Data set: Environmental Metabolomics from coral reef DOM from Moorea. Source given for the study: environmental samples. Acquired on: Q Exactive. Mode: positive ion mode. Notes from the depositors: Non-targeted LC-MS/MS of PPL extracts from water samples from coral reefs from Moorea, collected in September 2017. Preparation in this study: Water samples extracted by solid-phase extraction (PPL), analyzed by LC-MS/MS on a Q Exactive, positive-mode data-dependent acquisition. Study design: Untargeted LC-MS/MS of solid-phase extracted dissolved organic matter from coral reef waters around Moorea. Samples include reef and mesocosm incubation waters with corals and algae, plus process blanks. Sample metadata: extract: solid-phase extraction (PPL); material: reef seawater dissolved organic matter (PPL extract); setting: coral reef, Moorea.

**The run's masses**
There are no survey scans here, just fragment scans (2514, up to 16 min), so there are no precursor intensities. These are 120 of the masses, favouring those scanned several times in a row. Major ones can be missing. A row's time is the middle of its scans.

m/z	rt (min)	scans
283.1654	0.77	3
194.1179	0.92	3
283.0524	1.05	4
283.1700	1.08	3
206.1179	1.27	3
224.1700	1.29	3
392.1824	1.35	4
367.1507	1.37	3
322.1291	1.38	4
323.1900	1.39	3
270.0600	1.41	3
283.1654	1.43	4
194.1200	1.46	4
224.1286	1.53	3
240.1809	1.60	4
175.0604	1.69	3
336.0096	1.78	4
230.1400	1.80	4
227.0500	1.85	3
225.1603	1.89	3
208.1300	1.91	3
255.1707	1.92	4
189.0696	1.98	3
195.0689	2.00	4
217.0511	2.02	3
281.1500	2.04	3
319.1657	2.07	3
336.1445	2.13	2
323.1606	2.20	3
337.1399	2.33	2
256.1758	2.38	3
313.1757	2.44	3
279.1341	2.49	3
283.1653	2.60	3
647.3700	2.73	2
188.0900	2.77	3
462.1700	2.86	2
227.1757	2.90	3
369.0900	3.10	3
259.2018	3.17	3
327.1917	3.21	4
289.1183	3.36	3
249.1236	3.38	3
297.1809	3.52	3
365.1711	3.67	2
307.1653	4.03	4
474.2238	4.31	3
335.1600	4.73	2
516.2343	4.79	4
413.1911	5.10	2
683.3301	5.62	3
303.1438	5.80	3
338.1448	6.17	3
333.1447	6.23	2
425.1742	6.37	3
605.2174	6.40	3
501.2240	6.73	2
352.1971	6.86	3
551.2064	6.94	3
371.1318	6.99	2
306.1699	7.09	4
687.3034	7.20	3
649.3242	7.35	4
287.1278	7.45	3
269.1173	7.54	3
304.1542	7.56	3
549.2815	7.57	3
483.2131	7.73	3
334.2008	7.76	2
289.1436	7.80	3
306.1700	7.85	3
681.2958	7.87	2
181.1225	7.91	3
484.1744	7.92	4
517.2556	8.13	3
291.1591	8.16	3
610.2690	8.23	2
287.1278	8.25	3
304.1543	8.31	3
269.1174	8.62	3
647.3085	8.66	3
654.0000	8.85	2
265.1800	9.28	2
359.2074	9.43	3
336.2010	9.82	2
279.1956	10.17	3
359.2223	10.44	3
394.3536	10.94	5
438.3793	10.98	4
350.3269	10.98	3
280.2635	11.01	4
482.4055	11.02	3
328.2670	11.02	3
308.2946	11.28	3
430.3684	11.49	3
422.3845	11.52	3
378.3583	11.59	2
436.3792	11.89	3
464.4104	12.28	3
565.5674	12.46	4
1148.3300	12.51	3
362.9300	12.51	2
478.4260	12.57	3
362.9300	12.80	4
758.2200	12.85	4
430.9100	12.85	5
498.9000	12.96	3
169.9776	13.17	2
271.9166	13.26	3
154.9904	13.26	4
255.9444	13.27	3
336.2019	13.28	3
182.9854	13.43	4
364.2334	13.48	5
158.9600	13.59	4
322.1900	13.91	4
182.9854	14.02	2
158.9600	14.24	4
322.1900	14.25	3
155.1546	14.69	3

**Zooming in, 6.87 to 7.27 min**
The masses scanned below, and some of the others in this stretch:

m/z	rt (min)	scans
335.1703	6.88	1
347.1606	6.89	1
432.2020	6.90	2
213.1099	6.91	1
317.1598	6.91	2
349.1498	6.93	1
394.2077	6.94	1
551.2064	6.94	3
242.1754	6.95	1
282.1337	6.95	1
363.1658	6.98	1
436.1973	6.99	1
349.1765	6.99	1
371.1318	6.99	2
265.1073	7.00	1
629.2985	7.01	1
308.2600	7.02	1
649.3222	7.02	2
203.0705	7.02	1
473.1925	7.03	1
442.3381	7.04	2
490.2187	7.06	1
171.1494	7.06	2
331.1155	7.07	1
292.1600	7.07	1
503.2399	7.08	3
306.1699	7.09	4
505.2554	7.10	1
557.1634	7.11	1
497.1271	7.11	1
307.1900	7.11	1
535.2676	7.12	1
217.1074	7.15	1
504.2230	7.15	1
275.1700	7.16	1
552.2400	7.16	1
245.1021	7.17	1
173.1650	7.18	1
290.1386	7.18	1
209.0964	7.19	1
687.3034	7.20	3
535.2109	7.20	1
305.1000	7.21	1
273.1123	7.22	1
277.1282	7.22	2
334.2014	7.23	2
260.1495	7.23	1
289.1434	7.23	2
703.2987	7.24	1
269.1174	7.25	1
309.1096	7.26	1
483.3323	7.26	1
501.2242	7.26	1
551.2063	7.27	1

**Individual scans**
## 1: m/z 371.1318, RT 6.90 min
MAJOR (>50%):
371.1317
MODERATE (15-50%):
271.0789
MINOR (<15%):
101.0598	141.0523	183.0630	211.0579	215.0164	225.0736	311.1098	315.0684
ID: C15H24NaO9+; most likely C15H24O9 as [M+Na]+. No structure assigned. (p = 0.99). Likely class: Carboxylic acids and derivatives.
Peak formulas, by exact mass: 371.1317 C15H24NaO9+ precursor; 315.0684 C11H16NaO9+ loss of C4H8; 311.1098 C13H20NaO7+ loss of C2H4O2; 271.0789 C10H16NaO7+ loss of C5H8O2; 225.0736 C9H14NaO5+ loss of C6H10O4; 215.0164 C6H8NaO7+ loss of C9H16O2; 183.0630 C7H12NaO4+ loss of C8H12O5; 141.0523 C5H10NaO3+; 101.0598 C5H9O2+

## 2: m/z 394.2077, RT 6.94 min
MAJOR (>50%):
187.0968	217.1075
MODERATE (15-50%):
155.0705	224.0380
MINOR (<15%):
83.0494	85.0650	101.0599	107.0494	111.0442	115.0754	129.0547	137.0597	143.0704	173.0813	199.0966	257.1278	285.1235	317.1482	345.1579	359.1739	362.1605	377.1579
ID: C17H32NO9+; most likely C17H28O9 as [M+NH4]+. No structure assigned. (p = 0.98). Likely class: Carboxylic acids and derivatives.
Peak formulas, by exact mass: 217.1075 C10H17O5+ loss of C7H15NO4; 187.0968 C9H15O4+; 173.0813 C8H13O4+; 155.0705 C8H11O3+; 143.0704 C7H11O3+; 111.0442 C6H7O2+; 107.0494 C7H7O+; 101.0599 C5H9O2+; 83.0494 C5H7O+
Possible structures for C17H28O9 [M+NH4]+ (probability): COC(=O)CCCCC(=O)OCCOCCOC(=O)CCCCC(=O)O (in silico) 14%; none of these 86%

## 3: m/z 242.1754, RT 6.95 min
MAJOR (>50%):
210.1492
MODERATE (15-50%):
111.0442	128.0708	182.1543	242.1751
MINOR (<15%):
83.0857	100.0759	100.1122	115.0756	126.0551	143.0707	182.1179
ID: The ion is C13H24NO3+. (p = 1.00). Likely class: Fatty Acyls.
Peak formulas, by exact mass: 242.1751 C13H24NO3+ precursor; 210.1492 C12H20NO2+ loss of CH4O; 182.1543 C11H20NO+ loss of C2H4O2; 182.1179 C10H16NO2+ loss of C3H8O; 128.0708 C6H10NO2+ loss of C7H14O; 111.0442 C6H7O2+ loss of C7H17NO; 100.1122 C6H14N+ loss of C7H10O3; 100.0759 C5H10NO+ loss of C8H14O2

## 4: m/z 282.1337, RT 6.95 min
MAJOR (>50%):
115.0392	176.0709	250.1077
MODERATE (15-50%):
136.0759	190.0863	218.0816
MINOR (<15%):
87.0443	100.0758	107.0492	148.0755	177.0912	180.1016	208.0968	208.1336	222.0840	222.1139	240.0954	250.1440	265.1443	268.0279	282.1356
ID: C14H20NO5+; most likely C14H19NO5 as [M+H]+. No structure assigned. (p = 0.96).
Peak formulas, by exact mass: 282.1356 C14H20NO5+ precursor; 250.1077 C13H16NO4+ loss of CH4O; 218.0816 C12H12NO3+; 190.0863 C11H12NO2+ loss of C3H8O3; 176.0709 C10H10NO2+ loss of C4H10O3; 148.0755 C9H10NO+ loss of C5H10O4; 136.0759 C8H10NO+ loss of C6H10O4; 115.0392 C5H7O3+ loss of C9H13NO2; 100.0758 C5H10NO+ loss of C9H10O4; 87.0443 C4H7O2+ loss of C10H13NO3

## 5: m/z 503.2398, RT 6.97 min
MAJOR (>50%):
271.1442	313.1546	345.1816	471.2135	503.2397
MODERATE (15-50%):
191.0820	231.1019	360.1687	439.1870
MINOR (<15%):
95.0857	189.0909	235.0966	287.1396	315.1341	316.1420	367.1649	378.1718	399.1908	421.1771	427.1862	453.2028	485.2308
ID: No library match. Ranked ion formulas (unconfirmed): C26H35N2O8+ 0.70. Assuming C26H35N2O8+: assigned ions: 485.2308 C26H33N2O7+, 471.2135 C25H31N2O7+, 453.2028 C25H29N2O6+, 439.1870 C24H27N2O6+, 427.1862 C23H27N2O6+, 421.1771 C24H25N2O5+, 399.1908 C22H27N2O5+, 378.1718 C23H24NO4+, 367.1649 C21H23N2O4+, 345.1816 C19H25N2O4+, 315.1341 C17H19N2O4+, 313.1546 C18H21N2O3+, 287.1396 C16H19N2O3+, 271.1442 C16H19N2O2+, 235.0966 C13H15O4+, 231.1019 C14H15O3+, 191.0820 C10H11N2O2+, 189.0909 C12H13O2+, 95.0857 C7H11+. Precursor loses CH4O to 471.2135.

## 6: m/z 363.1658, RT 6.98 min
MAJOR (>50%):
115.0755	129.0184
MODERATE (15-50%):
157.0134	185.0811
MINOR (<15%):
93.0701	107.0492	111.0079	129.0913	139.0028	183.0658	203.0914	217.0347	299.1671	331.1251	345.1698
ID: C16H27O9+; most likely C16H26O9 as [M+H]+. No structure assigned. (p = 0.97). Likely class: Carboxylic acids and derivatives.
Peak formulas, by exact mass: 217.0347 C8H9O7+ loss of C8H18O2; 185.0811 C9H13O4+ loss of C7H14O5; 157.0134 C6H5O5+; 129.0184 C5H5O4+; 115.0755 C6H11O2+

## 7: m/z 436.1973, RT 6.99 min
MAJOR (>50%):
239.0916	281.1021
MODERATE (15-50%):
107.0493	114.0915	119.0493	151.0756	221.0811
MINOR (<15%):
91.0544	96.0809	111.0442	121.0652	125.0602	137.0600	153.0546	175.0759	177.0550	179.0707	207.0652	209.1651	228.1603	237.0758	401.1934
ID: The ion is C22H30NO8+. (p = 0.94).
Peak formulas, by exact mass: 281.1021 C14H17O6+ loss of C8H13NO2; 239.0916 C12H15O5+ loss of C10H15NO3; 237.0758 C12H13O5+ loss of C10H17NO3; 228.1603 C12H22NO3+; 221.0811 C12H13O4+; 207.0652 C11H11O4+; 179.0707 C10H11O3+; 177.0550 C10H9O3+; 153.0546 C8H9O3+; 151.0756 C9H11O2+; 119.0493 C8H7O+; 111.0442 C6H7O2+; 107.0493 C7H7O+; 91.0544 C7H7+

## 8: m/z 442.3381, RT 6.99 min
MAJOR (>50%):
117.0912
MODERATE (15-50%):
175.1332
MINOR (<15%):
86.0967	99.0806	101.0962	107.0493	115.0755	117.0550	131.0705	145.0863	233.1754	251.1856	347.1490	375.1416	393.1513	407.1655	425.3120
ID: [M+NH4]+ of C21H44O8, probably PPG (7), CC(O)COC(C)COC(C)COC(C)COC(C)COC(C)COC(C)CO. (p = 0.74). Likely class: Organooxygen compounds.
Peak formulas, by exact mass: 425.3120 C21H45O8+ loss of NH3; 251.1856 C12H27O5+ loss of C9H21NO3; 233.1754 C12H25O4+; 175.1332 C9H19O3+; 131.0705 C6H11O3+; 117.0912 C6H13O2+; 117.0550 C5H9O3+; 115.0755 C6H11O2+; 99.0806 C6H11O+
Possible structures for C21H44O8 [M+NH4]+ (probability): PPG (7), CC(O)COC(C)COC(C)COC(C)COC(C)COC(C)COC(C)CO 74%; CC(O)COCC(C)OCC(C)OCC(C)OCC(C)OCC(C)OCC(C)O 4%; none of these 22%

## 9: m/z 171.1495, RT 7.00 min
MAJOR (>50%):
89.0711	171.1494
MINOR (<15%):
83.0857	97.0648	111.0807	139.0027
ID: C9H19N2O+; most likely C9H18N2O as [M+H]+. No structure assigned. (p = 0.89).
Peak formulas, by exact mass: 171.1494 C9H19N2O+ precursor; 89.0711 C3H9N2O+ loss of C6H10; 83.0857 C6H11+ loss of C3H8N2O
Possible structures for C9H18N2O [M+H]+ (probability): 3-Cyclohexyl-1,1-dimethylurea, CN(C)C(=O)NC1CCCCC1 14%; 1-Cyclohexyl-3-ethylurea, CCNC(=O)NC1CCCCC1 5%; none of these 81%

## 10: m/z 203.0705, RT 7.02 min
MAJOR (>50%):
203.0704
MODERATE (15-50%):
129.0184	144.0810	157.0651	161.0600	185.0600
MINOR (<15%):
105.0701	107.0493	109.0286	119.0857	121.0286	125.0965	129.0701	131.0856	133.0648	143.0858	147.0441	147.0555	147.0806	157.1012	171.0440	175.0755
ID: Ion formula probably C12H11O3+. The call may need more than this one scan. (p = 0.84).
Peak formulas, by exact mass: 203.0704 C12H11O3+ precursor; 185.0600 C12H9O2+ loss of H2O; 175.0755 C11H11O2+ loss of CO; 171.0440 C11H7O2+ loss of CH4O; 161.0600 C10H9O2+ loss of C2H2O; 157.0651 C11H9O+ loss of CH2O2; 147.0806 C10H11O+ loss of C2O2; 147.0441 C9H7O2+ loss of C3H4O; 133.0648 C9H9O+ loss of C3H2O2; 131.0856 C10H11+ loss of C2O3; 129.0701 C10H9+ loss of C2H2O3; 121.0286 C7H5O2+ loss of C5H6O; 119.0857 C9H11+ loss of C3O3; 109.0286 C6H5O2+ loss of C6H6O; 107.0493 C7H7O+ loss of C5H4O2; 105.0701 C8H9+ loss of C4H2O3

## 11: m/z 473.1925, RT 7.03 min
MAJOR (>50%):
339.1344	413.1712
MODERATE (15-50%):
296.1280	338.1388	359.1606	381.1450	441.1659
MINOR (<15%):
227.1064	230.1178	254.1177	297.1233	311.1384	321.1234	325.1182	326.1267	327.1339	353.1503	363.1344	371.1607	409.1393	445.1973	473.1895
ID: C24H29N2O8+; most likely C24H28N2O8 as [M+H]+. No structure assigned. (p = 0.95).
Peak formulas, by exact mass: 473.1895 C24H29N2O8+ precursor; 441.1659 C23H25N2O7+ loss of CH4O; 413.1712 C22H25N2O6+ loss of C2H4O2; 409.1393 C22H21N2O6+; 381.1450 C21H21N2O5+ loss of C3H8O3; 371.1607 C20H23N2O5+ loss of C4H6O3; 363.1344 C21H19N2O4+; 359.1606 C19H23N2O5+ loss of C5H6O3; 353.1503 C20H21N2O4+ loss of C4H8O4; 339.1344 C19H19N2O4+ loss of C5H10O4; 338.1388 C20H20NO4+ loss of C4H9NO4; 327.1339 C18H19N2O4+ loss of C6H10O4; 311.1384 C18H19N2O3+ loss of C6H10O5; 297.1233 C17H17N2O3+ loss of C7H12O5; 296.1280 C18H18NO3+ loss of C6H11NO5

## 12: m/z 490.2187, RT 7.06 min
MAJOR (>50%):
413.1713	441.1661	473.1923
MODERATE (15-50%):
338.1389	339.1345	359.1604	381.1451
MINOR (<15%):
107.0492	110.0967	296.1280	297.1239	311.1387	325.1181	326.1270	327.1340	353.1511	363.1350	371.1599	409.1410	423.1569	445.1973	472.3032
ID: Comes out with scan 11, and together they fit one molecule, C24H28N2O8, as [M+H]+ there and [M+NH4]+ here. So this ion is probably C24H32N3O8+.
Peak formulas, by exact mass: 473.1923 C24H29N2O8+ loss of NH3; 441.1661 C23H25N2O7+; 413.1713 C22H25N2O6+ loss of C2H7NO2; 409.1410 C22H21N2O6+; 381.1451 C21H21N2O5+; 371.1599 C20H23N2O5+ loss of C4H9NO3; 363.1350 C21H19N2O4+; 359.1604 C19H23N2O5+ loss of C5H9NO3; 353.1511 C20H21N2O4+ loss of C4H11NO4; 339.1345 C19H19N2O4+ loss of C5H13NO4; 338.1389 C20H20NO4+ loss of C4H12N2O4; 327.1340 C18H19N2O4+ loss of C6H13NO4; 296.1280 C18H18NO3+ loss of C6H14N2O5; 110.0967 C7H12N+

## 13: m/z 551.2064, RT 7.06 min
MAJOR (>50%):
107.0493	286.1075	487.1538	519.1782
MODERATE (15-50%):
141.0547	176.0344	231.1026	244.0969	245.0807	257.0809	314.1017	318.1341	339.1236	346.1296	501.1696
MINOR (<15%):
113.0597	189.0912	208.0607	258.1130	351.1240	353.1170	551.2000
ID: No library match. Ranked ion formulas (unconfirmed): C26H35N2O9S+ 0.27. By mass alone: 141.0547 C7H9O3+, 113.0597 C6H9O2+, 107.0493 C7H7O+.

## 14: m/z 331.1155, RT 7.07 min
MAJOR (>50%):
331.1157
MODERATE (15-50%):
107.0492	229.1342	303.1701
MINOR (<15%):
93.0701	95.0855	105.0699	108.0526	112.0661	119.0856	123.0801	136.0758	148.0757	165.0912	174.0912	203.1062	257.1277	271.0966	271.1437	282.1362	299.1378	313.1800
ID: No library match. No confident formula. By mass alone: 136.0758 C8H10NO+, 119.0856 C9H11+, 107.0492 C7H7O+, 105.0699 C8H9+, 95.0855 C7H11+, 93.0701 C7H9+.

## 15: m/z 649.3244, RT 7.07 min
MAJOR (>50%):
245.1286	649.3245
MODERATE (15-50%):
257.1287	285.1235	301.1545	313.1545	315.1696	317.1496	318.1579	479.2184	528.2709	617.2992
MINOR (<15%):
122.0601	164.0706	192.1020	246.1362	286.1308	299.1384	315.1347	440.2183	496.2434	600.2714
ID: C35H45N4O8+; most likely C35H44N4O8 as [M+H]+. No structure assigned. (p = 0.96). Likely class: Tetrapyrroles and derivatives.
Peak formulas, by exact mass: 649.3245 C35H45N4O8+ precursor; 617.2992 C34H41N4O7+ loss of CH4O; 600.2714 C34H38N3O7+; 528.2709 C28H38N3O7+ loss of C7H7NO; 496.2434 C27H34N3O6+ loss of C8H11NO2; 479.2184 C27H31N2O6+ loss of C8H14N2O2; 440.2183 C24H30N3O5+; 318.1579 C17H22N2O4+•; 317.1496 C17H21N2O4+; 315.1696 C18H23N2O3+; 315.1347 C17H19N2O4+; 313.1545 C18H21N2O3+; 301.1545 C17H21N2O3+; 299.1384 C17H19N2O3+; 286.1308 C16H18N2O3+•; 285.1235 C16H17N2O3+; 257.1287 C15H17N2O2+; 246.1362 C14H18N2O2+•; 245.1286 C14H17N2O2+; 192.1020 C11H14NO2+; 164.0706 C9H10NO2+; 122.0601 C7H8NO+

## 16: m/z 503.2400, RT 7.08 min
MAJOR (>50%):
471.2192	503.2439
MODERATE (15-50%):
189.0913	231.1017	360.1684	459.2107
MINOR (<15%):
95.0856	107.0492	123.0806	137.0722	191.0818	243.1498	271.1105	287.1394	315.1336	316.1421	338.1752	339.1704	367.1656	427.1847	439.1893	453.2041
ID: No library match. No confident formula. By mass alone: 123.0806 C8H11O+, 107.0492 C7H7O+, 95.0856 C7H11+.

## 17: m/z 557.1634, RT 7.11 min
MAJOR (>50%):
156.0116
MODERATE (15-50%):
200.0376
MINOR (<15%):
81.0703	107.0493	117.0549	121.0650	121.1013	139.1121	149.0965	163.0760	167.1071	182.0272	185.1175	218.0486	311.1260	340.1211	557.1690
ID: Ion formula probably C26H30NaO12+. The call may need more than this one scan. Much of the strong signal is not assigned to this ion.

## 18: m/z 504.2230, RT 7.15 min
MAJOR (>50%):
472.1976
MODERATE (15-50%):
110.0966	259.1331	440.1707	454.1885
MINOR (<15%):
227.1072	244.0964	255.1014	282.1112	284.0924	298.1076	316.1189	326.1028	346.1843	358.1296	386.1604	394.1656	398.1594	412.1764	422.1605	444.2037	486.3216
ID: C26H34NO9+; most likely C26H33NO9 as [M+H]+. No structure assigned. (p = 0.96).
Peak formulas, by exact mass: 472.1976 C25H30NO8+ loss of CH4O; 454.1885 C25H28NO7+; 444.2037 C24H30NO7+ loss of C2H4O2; 440.1707 C24H26NO7+; 422.1605 C24H24NO6+; 412.1764 C23H26NO6+ loss of C3H8O3; 398.1594 C22H24NO6+ loss of C4H10O3; 394.1656 C23H24NO5+; 386.1604 C21H24NO6+ loss of C5H10O3; 358.1296 C19H20NO6+ loss of C7H14O3; 326.1028 C18H16NO5+ loss of C8H18O4; 316.1189 C17H18NO5+ loss of C9H16O4; 298.1076 C17H16NO4+; 284.0924 C16H14NO4+; 259.1331 C16H19O3+; 255.1014 C16H15O3+; 244.0964 C14H14NO3+; 227.1072 C15H15O2+; 110.0966 C7H12N+

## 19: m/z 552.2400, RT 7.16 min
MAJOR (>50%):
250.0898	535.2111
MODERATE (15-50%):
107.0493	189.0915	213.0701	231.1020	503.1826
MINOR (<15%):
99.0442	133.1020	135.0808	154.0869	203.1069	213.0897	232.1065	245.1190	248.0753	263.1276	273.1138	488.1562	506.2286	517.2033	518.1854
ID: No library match. No confident formula. By mass alone: 154.0869 C8H12NO2+, 107.0493 C7H7O+.

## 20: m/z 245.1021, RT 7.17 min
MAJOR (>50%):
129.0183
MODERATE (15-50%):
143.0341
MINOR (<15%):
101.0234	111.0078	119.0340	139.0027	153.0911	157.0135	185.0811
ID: The ion is C11H17O6+. (p = 1.00). Likely class: Carboxylic acids and derivatives.
Peak formulas, by exact mass: 185.0811 C9H13O4+ loss of C2H4O2; 143.0341 C6H7O4+ loss of C5H10O2; 129.0183 C5H5O4+ loss of C6H12O2; 119.0340 C4H7O4+ loss of C7H10O2; 111.0078 C5H3O3+ loss of C6H14O3; 101.0234 C4H5O3+ loss of C7H12O3

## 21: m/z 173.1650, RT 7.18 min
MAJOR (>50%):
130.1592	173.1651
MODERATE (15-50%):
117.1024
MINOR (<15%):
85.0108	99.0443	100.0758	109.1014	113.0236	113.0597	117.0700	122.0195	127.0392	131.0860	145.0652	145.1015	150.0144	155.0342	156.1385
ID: C9H21N2O+; most likely C9H20N2O as [M+H]+. No structure assigned. (p = 0.97). Likely class: Organic carbonic acids and derivatives.
Peak formulas, by exact mass: 173.1651 C9H21N2O+ precursor; 156.1385 C9H18NO+ loss of NH3; 130.1592 C8H20N+ loss of HNCO; 117.1024 C5H13N2O+ loss of C4H8; 100.0758 C5H10NO+ loss of C4H11N
Possible structures for C9H20N2O [M+H]+ (probability): 1,1-dibutylurea, CCCCN(CCCC)C(N)=O 37%; none of these 63%

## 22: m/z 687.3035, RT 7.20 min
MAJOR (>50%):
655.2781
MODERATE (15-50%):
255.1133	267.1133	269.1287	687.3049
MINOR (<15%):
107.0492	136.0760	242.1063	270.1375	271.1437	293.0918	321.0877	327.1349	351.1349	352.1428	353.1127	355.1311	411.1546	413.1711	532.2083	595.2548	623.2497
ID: Ion formula probably C37H43N4O9+. (p = 0.56).
Peak formulas, by exact mass: 687.3049 C37H43N4O9+ precursor; 655.2781 C36H39N4O8+ loss of CH4O; 623.2497 C35H35N4O7+; 595.2548 C34H35N4O6+ loss of C3H8O3; 532.2083 C29H30N3O7+ loss of C8H13NO2; 413.1711 C22H25N2O6+; 411.1546 C22H23N2O6+; 353.1127 C19H17N2O5+; 351.1349 C20H19N2O4+; 327.1349 C18H19N2O4+; 321.0877 C18H13N2O4+; 293.0918 C17H13N2O3+; 271.1437 C16H19N2O2+; 270.1375 C16H18N2O2+•; 269.1287 C16H17N2O2+; 267.1133 C16H15N2O2+; 255.1133 C15H15N2O2+; 136.0760 C8H10NO+; 107.0492 C7H7O+

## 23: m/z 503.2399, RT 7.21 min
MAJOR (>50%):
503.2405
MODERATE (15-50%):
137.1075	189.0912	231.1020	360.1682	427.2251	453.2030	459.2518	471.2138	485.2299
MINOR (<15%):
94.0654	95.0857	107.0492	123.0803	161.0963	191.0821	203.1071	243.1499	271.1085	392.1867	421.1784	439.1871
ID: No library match. Ranked ion formulas (unconfirmed): C26H35N2O8+ 0.86. If right, neutral C26H34N2O8, [M+H]+. Assuming C26H35N2O8+: fragments: 485.2299 C26H33N2O7+, 471.2138 C25H31N2O7+, 453.2030 C25H29N2O6+, 439.1871 C24H27N2O6+, 427.2251 C24H31N2O5+, 392.1867 C24H26NO4+, 271.1085 C15H15N2O3+, 243.1499 C15H19N2O+, 231.1020 C14H15O3+, 203.1071 C13H15O2+, 191.0821 C10H11N2O2+, 189.0912 C12H13O2+, 161.0963 C11H13O+, 137.1075 C8H13N2+, 123.0803 C8H11O+, 107.0492 C7H7O+, 95.0857 C7H11+, 94.0654 C6H8N+. Precursor loses H2O to 485.2299, CH4O to 471.2138, CO2 to 459.2518.

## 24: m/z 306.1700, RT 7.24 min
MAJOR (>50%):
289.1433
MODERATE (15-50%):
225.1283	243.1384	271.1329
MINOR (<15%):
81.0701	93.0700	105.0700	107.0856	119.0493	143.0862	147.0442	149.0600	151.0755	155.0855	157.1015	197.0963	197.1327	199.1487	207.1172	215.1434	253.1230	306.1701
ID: Level 3: related to the [M+NH4]+ ion of 11a-Hydroxy-4,4,9-trimethyl-9-vinyl-1,2,3,4,9,10,11,11a-octahydrodibenzo[c,e]oxepine-5,7-dione, C=CC1(C)C=C2C(=O)OC(=O)C3=C(CCCC3(C)C)C2(O)CC1, with -C2H4 (-28.0313 Da). 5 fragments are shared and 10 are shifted. That gives C17H20O4 ([M+NH4]+). Treat the relationship as a lead only.
Peak formulas, by exact mass: 306.1701 C17H24NO4+ precursor; 289.1433 C17H21O4+ loss of NH3; 271.1329 C17H19O3+ loss of H2O + NH3; 253.1230 C17H17O2+ loss of 2 H2O + NH3; 243.1384 C16H19O2+ loss of CH5NO2; 225.1283 C16H17O+; 207.1172 C16H15+; 197.1327 C15H17+ loss of C2H7NO4; 197.0963 C14H13O+; 157.1015 C12H13+ loss of C5H11NO4; 155.0855 C12H11+ loss of C5H13NO4; 143.0862 C11H11+ loss of C6H13NO4; 107.0856 C8H11+ loss of C9H13NO4; 105.0700 C8H9+; 93.0700 C7H9+

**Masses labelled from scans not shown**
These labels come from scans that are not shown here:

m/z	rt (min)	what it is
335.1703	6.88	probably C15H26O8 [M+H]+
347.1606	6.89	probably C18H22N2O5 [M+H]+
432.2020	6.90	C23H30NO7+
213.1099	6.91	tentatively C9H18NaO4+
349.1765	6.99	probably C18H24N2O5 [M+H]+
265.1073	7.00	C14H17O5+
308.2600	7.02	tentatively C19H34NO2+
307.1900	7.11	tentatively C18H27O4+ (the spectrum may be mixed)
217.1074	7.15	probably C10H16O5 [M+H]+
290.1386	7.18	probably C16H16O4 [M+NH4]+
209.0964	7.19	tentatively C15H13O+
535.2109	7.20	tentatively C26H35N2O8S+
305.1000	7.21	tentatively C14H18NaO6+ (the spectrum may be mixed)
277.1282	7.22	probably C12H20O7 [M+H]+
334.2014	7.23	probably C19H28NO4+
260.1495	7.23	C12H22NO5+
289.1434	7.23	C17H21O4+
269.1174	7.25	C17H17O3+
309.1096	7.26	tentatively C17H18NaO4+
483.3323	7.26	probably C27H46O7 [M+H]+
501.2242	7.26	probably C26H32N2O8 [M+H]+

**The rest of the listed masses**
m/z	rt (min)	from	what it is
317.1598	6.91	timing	probably [M+H-H2O]+ of the molecule that gives 335.1703 (C15H26O8)
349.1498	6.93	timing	probably [M+H]+ of the molecule that gives 371.1318 (C15H24O9)
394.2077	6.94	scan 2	probably C17H28O9 [M+NH4]+
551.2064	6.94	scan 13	unlabelled
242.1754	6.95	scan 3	C13H24NO3+
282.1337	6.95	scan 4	probably C14H19NO5 [M+H]+
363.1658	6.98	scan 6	probably C16H26O9 [M+H]+
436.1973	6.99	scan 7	C22H30NO8+
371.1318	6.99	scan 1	probably C15H24O9 [M+Na]+
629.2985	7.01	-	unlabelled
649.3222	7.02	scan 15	probably C35H44N4O8 [M+H]+
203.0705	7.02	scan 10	tentatively C12H11O3+
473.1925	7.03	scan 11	probably C24H28N2O8 [M+H]+
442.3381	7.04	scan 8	likely PPG (7), C21H44O8 [M+NH4]+, usually a lab contaminant
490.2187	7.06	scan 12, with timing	probably [M+NH4]+ of the molecule that gives 473.1925 (C24H28N2O8)
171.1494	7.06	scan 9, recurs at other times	probably C9H18N2O [M+H]+ (perhaps background, or a peak's tail)
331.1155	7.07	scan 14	unlabelled
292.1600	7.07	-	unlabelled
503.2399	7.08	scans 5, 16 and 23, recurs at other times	unlabelled (perhaps background, or a peak's tail)
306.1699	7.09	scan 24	probably C17H20O4 [M+NH4]+
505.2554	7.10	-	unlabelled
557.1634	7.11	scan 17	tentatively C26H30NaO12+ (the spectrum may be mixed)
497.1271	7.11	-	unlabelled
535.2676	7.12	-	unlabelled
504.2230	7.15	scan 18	probably C26H33NO9 [M+H]+
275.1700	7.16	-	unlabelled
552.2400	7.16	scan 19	unlabelled
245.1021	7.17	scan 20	C11H17O6+
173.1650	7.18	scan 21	probably C9H20N2O [M+H]+
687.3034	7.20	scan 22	tentatively C37H43N4O9+
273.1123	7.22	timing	probably [M+H]+ of the molecule that gives 290.1386 (C16H16O4)
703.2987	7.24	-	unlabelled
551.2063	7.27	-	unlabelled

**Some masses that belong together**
- At 6.88 min, 2 masses probably come from one molecule, C15H26O8: 335.1703 [M+H]+ and 317.1598 [M+H-H2O]+.
- At 6.99 min, 2 masses probably come from one molecule, C15H24O9: 371.1318 [M+Na]+ and 349.1498 [M+H]+.
- At 7.03 min, 2 masses probably come from one molecule, C24H28N2O8: 473.1925 [M+H]+ and 490.2187 [M+NH4]+.
- At 7.18 min, 2 masses probably come from one molecule, C16H16O4: 290.1386 [M+NH4]+ and 273.1123 [M+H]+.